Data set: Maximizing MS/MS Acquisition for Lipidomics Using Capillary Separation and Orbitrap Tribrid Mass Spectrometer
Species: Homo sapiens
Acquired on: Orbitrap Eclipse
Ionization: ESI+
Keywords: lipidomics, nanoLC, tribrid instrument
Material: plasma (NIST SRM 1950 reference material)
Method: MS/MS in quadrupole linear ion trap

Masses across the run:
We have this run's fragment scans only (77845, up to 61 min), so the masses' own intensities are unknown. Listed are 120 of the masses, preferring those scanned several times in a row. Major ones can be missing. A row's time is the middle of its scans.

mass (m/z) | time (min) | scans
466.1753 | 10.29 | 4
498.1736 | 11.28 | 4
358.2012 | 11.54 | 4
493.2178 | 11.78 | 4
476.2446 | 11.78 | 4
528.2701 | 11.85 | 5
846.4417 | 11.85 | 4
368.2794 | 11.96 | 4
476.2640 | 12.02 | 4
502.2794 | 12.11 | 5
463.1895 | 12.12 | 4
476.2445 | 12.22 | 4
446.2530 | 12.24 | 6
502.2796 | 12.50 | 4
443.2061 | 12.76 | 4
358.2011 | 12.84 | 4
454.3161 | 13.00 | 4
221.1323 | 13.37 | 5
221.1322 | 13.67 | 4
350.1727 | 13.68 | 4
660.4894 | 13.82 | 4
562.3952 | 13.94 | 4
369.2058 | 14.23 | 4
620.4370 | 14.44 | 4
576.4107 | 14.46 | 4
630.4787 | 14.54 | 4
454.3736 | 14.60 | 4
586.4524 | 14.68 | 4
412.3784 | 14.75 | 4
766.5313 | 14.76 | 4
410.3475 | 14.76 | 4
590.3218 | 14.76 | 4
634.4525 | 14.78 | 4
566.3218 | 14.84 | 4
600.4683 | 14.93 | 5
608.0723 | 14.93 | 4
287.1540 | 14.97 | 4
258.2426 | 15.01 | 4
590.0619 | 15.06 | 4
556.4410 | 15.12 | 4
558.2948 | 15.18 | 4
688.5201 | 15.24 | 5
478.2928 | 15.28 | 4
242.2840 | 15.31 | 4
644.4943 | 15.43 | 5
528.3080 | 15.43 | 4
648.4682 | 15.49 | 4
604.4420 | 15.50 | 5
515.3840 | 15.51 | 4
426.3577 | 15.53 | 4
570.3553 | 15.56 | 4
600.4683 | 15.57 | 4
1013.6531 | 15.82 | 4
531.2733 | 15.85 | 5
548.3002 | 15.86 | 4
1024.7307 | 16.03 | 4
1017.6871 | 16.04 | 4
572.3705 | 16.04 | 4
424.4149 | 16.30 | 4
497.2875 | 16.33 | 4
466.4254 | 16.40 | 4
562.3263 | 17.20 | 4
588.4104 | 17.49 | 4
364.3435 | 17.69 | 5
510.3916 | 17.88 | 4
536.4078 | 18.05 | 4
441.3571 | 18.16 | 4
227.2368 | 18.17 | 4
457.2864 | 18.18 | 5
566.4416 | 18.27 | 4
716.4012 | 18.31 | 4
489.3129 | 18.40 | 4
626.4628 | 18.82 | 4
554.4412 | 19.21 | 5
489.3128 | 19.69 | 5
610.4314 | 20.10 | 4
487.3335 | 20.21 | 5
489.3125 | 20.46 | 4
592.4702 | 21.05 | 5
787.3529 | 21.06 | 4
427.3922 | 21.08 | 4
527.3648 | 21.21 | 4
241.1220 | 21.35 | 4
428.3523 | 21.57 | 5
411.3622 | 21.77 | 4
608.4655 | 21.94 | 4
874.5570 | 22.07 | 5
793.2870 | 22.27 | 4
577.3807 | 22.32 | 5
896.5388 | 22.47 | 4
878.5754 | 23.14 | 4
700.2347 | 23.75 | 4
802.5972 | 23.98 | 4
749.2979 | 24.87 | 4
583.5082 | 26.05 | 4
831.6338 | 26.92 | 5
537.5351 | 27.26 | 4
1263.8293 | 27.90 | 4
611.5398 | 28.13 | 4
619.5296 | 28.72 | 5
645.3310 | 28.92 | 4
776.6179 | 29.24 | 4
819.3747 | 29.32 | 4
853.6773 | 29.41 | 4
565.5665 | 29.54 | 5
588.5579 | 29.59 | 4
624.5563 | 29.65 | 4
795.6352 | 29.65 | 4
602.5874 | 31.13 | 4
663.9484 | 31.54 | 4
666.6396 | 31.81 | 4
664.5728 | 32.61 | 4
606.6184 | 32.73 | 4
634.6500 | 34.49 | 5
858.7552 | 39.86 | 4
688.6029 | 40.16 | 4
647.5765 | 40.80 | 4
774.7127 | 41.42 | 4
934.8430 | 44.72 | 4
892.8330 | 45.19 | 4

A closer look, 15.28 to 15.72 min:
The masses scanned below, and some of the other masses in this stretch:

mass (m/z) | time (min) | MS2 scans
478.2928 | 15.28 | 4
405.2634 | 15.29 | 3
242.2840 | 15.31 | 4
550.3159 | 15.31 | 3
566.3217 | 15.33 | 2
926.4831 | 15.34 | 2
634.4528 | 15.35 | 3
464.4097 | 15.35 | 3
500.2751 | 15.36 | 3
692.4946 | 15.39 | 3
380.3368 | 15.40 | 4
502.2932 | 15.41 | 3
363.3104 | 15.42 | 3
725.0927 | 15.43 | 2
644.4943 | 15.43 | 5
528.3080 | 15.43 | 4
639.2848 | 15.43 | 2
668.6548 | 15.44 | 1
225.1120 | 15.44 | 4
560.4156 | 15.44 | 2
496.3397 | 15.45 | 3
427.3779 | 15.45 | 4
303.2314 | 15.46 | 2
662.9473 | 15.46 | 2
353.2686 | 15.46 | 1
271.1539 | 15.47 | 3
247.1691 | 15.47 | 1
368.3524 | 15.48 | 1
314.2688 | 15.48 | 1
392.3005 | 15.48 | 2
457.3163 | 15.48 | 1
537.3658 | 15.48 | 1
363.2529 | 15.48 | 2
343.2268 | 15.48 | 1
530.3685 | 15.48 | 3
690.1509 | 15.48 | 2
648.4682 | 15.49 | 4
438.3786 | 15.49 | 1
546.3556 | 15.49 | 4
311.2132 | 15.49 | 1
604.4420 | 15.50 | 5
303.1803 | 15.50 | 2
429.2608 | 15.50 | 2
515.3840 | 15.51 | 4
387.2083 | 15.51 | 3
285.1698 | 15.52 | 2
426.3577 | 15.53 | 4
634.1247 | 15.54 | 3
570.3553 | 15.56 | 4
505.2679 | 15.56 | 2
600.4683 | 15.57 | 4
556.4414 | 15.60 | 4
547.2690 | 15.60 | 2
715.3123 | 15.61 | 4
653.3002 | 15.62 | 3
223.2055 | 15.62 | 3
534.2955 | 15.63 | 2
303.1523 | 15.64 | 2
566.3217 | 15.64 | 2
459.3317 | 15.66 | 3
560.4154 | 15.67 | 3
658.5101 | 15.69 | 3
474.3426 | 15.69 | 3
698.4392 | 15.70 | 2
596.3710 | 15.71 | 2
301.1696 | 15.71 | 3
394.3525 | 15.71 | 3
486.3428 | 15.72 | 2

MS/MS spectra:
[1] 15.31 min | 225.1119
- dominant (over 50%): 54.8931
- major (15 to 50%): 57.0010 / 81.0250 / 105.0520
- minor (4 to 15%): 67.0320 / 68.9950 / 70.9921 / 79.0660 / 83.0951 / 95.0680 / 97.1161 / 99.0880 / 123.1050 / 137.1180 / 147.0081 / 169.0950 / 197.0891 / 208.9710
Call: The ion is C12H17O4+. A better scan would help confirm this.

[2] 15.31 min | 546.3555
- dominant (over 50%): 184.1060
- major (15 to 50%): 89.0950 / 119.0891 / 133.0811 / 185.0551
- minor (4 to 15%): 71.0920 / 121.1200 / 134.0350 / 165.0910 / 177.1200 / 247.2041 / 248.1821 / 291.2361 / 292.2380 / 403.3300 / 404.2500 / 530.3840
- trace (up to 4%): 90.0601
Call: The ion is C28H53NO7P+. A better scan would help confirm this. Much of the strong signal is not assigned to this ion.

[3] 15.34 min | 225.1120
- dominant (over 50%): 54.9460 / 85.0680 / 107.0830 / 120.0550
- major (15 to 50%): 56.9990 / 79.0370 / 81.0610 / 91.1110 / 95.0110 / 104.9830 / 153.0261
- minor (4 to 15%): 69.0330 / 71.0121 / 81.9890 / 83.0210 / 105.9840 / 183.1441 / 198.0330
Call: The ion is C12H17O4+. A better scan would help confirm this. Much of the strong signal is not assigned to this ion.

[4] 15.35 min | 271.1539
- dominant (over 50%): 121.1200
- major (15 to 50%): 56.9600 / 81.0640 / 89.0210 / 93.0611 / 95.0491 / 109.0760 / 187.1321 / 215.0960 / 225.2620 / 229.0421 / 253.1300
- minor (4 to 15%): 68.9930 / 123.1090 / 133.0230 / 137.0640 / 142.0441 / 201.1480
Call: The ion is C14H23O5+. A better scan would help confirm this. Much of the strong signal is not assigned to this ion.

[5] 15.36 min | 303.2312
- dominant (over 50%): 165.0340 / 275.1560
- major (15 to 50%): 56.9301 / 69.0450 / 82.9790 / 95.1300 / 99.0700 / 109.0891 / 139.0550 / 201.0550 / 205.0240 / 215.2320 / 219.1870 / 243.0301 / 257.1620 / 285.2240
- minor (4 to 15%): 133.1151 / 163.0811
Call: Ion formula probably C20H31O2+. A better scan would help confirm this.

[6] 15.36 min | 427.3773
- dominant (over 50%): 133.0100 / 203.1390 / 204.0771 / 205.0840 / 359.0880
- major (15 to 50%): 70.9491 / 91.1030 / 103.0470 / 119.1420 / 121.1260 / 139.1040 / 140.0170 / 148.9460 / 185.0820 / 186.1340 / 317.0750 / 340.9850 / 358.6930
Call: Ion formula probably C26H51O4+. A better scan would help confirm this. Much of the strong signal is not assigned to this ion.

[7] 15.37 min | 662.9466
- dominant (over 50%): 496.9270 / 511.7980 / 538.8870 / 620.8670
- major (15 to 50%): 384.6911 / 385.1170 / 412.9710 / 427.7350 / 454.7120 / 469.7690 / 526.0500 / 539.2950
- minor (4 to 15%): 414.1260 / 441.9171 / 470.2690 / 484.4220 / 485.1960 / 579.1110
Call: Likely inorganic or metal-containing ion. (p = 0.65)

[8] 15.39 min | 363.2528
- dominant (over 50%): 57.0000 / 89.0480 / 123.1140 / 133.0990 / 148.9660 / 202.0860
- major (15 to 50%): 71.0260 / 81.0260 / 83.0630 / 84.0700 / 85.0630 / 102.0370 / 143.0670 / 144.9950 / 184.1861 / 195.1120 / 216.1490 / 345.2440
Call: Ion formula probably C22H35O4+. Much of the strong signal is not assigned to this ion.

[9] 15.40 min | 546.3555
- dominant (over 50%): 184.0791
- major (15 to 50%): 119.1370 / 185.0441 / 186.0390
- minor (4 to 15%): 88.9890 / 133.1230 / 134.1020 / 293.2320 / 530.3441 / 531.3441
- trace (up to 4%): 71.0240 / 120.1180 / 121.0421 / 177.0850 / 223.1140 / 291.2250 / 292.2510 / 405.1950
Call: The ion is C28H53NO7P+. A better scan would help confirm this. Much of the strong signal is not assigned to this ion.

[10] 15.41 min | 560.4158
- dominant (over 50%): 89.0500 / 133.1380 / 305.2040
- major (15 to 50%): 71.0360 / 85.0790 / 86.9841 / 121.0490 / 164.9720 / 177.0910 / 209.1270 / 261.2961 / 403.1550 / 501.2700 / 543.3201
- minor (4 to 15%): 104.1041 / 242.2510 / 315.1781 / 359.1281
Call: The ion is C30H58NO8+. A better scan would help confirm this. Much of the strong signal is not assigned to this ion.

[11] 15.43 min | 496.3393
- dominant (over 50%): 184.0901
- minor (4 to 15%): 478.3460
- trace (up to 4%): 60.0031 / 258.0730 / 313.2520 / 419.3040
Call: Ion formula probably C24H51NO7P+. A better scan would help confirm this.

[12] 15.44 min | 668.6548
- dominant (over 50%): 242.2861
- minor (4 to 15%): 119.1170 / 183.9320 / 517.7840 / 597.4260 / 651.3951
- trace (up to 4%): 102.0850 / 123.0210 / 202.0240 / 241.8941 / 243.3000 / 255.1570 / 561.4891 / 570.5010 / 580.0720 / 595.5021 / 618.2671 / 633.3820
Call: Ion formula probably C42H86NO4+.

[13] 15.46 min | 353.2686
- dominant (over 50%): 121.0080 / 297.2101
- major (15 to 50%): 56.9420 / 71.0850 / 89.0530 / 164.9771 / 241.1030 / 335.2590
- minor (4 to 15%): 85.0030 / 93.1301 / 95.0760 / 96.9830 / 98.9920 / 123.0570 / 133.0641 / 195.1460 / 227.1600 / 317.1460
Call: Not annotated.

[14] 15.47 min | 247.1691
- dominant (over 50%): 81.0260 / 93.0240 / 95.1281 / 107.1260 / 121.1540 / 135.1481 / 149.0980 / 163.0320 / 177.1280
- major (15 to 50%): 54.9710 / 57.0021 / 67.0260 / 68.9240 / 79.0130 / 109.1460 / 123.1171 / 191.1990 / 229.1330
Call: Unknown.

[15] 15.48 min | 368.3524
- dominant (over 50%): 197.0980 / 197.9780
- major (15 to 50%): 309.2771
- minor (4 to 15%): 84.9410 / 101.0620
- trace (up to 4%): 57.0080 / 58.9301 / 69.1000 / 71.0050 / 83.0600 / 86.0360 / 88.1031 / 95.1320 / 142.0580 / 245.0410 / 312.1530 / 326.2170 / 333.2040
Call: Ion formula probably C23H46NO2+. A better scan would help confirm this.

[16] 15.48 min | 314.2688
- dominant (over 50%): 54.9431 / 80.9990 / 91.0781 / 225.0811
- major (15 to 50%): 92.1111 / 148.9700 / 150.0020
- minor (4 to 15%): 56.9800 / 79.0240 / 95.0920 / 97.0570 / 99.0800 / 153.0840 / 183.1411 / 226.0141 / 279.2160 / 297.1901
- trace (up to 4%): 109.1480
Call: Ion formula probably C18H36NO3+. Much of the strong signal is not assigned to this ion.

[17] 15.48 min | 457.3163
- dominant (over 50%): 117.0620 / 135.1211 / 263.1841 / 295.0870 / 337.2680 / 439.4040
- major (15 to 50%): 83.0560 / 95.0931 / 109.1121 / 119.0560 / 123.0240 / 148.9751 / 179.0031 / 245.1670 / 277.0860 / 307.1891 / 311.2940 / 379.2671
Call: Losses from the precursor: C6H6 to 379.2671.

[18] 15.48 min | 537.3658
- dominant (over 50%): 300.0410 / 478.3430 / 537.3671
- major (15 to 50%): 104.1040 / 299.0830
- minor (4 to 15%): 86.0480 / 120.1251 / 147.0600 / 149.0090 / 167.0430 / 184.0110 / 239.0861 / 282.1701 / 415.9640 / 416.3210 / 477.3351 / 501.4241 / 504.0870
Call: Ion formula probably C26H54N2O7P+. Another ion of the same compound would help confirm this.

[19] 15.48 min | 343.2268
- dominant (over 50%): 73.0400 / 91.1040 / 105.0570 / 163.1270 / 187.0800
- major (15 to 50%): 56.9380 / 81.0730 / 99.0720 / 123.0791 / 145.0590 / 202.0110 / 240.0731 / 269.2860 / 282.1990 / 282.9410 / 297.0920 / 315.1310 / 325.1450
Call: Ion formula probably C22H31O3+.

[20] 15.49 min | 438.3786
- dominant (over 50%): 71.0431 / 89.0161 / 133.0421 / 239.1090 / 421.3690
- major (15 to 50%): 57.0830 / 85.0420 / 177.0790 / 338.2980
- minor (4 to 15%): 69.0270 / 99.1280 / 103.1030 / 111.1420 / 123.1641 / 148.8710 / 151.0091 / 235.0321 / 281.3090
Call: The ion is C23H52NO6+. A better scan would help confirm this.

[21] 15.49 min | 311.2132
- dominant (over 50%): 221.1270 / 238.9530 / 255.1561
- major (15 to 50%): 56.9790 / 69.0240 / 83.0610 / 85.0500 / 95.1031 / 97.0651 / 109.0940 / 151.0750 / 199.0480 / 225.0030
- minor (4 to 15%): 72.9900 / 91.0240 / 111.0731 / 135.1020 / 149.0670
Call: Unknown.

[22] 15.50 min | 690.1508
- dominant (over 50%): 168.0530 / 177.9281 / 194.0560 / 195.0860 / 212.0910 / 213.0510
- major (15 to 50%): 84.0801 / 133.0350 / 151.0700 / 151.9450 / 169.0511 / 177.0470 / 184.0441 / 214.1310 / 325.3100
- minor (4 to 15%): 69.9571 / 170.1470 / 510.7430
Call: Formula C29H30BrF2N7O6 ([M+H]+), rings plus double bonds: 17. No structure assigned.
Peaks:
  214.1310 = C5H17FN5O3+
  212.0910 = C10H14NO4+
  195.0860 = C7H15O6+
  177.0470 = C6H7F2N2O2+
  151.0700 = C4H11N2O4+
  84.0801 = C5H10N+

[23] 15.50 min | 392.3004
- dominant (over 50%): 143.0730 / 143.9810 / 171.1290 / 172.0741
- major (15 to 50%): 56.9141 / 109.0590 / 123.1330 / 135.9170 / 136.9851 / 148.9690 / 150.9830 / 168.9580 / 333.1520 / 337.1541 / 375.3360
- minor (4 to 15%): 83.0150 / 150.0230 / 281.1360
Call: The ion is C20H42NO6+. A better scan would help confirm this. Much of the strong signal is not assigned to this ion.

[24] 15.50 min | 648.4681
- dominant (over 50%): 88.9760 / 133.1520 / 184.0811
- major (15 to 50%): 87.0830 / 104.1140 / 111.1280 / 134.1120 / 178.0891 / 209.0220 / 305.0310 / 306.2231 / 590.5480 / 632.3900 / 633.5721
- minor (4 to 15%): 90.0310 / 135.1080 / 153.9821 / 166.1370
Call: The ion is C34H66NO10+. A better scan would help confirm this. Much of the strong signal is not assigned to this ion.

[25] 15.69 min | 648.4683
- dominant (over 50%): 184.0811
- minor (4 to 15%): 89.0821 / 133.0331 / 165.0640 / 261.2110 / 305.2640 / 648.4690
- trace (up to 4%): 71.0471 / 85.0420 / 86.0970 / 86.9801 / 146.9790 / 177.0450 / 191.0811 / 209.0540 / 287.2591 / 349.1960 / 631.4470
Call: Ion formula probably C34H66NO10+. A better scan would help confirm this. (p = 0.89).
Peaks:
  648.4690 = precursor
  184.0811 = C5H14NO6+

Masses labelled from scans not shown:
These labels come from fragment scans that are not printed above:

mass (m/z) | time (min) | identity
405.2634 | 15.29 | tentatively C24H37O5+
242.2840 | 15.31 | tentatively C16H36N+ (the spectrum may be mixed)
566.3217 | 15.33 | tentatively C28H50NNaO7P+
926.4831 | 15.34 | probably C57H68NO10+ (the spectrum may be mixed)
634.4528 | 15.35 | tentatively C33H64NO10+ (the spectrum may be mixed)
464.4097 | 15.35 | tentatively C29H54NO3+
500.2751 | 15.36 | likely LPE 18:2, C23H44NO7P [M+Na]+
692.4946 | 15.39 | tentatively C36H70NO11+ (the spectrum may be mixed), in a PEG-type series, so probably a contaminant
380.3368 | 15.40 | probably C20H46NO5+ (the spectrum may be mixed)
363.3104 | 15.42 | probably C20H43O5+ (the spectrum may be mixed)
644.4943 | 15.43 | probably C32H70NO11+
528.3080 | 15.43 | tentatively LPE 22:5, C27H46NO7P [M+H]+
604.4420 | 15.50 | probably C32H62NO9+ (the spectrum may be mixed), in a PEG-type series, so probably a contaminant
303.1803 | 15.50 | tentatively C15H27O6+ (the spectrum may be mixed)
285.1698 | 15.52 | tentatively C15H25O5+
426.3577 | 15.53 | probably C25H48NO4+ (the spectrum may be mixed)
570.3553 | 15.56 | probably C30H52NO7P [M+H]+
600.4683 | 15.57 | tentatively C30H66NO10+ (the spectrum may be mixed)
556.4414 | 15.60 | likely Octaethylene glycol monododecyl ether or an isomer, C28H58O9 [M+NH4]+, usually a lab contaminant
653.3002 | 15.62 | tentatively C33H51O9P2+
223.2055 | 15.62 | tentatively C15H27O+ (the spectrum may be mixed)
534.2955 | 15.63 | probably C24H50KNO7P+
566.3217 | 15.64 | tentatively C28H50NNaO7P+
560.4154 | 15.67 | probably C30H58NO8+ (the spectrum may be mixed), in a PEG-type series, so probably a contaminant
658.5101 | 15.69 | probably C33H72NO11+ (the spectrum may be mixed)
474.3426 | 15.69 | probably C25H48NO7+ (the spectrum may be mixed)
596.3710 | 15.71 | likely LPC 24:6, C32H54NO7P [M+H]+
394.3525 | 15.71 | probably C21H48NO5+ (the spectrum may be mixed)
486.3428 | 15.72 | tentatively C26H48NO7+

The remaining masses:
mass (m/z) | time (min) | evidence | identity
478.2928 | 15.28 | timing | probably [M+H]+ of the molecule that gives 500.2751 (likely LPE 18:2)
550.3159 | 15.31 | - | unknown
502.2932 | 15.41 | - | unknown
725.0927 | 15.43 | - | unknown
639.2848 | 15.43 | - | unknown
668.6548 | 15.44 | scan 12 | tentatively C42H86NO4+
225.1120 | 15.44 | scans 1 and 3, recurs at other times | probably C12H17O4+ (perhaps background, or a peak's tail)
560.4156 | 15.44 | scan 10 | probably C30H58NO8+ (the spectrum may be mixed), in a PEG-type series, so probably a contaminant
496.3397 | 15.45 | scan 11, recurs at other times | tentatively C24H51NO7P+ (perhaps background, or a peak's tail)
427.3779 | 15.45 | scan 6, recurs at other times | tentatively C26H51O4+ (the spectrum may be mixed) (perhaps background, or a peak's tail)
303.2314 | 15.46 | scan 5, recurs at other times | tentatively C20H31O2+ (perhaps background, or a peak's tail)
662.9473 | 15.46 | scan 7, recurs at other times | probably an inorganic or metal-containing ion (perhaps background, or a peak's tail)
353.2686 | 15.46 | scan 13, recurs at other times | unknown (perhaps background, or a peak's tail)
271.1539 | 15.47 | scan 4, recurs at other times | probably C14H23O5+ (the spectrum may be mixed) (perhaps background, or a peak's tail)
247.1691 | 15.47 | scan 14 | unknown
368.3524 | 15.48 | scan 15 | tentatively C23H46NO2+
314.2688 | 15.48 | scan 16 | tentatively C18H36NO3+ (the spectrum may be mixed)
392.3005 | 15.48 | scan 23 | probably C20H42NO6+ (the spectrum may be mixed)
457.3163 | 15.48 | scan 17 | unknown
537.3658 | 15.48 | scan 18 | tentatively C26H54N2O7P+
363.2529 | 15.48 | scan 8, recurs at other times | tentatively C22H35O4+ (the spectrum may be mixed) (perhaps background, or a peak's tail)
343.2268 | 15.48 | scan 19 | tentatively C22H31O3+
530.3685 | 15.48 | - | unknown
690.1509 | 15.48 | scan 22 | probably C29H30BrF2N7O6 [M+H]+
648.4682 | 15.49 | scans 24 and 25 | probably C34H66NO10+ (the spectrum may be mixed), in a PEG-type series, so probably a contaminant
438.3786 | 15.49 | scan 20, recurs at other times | probably C23H52NO6+ (perhaps background, or a peak's tail)
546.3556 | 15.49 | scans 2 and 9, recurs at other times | probably C28H53NO7P+ (the spectrum may be mixed) (perhaps background, or a peak's tail)
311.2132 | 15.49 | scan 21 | unknown
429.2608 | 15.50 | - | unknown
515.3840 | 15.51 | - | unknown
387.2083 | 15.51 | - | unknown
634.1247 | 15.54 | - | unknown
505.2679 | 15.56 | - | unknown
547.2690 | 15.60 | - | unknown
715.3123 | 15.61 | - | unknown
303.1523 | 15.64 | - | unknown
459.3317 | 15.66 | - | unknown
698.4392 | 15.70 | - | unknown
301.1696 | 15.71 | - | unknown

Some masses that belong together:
- At 15.36 min, 2 masses probably come from one molecule, likely LPE 18:2 (C23H44NO7P): 500.2751 [M+Na]+ and 478.2928 [M+H]+.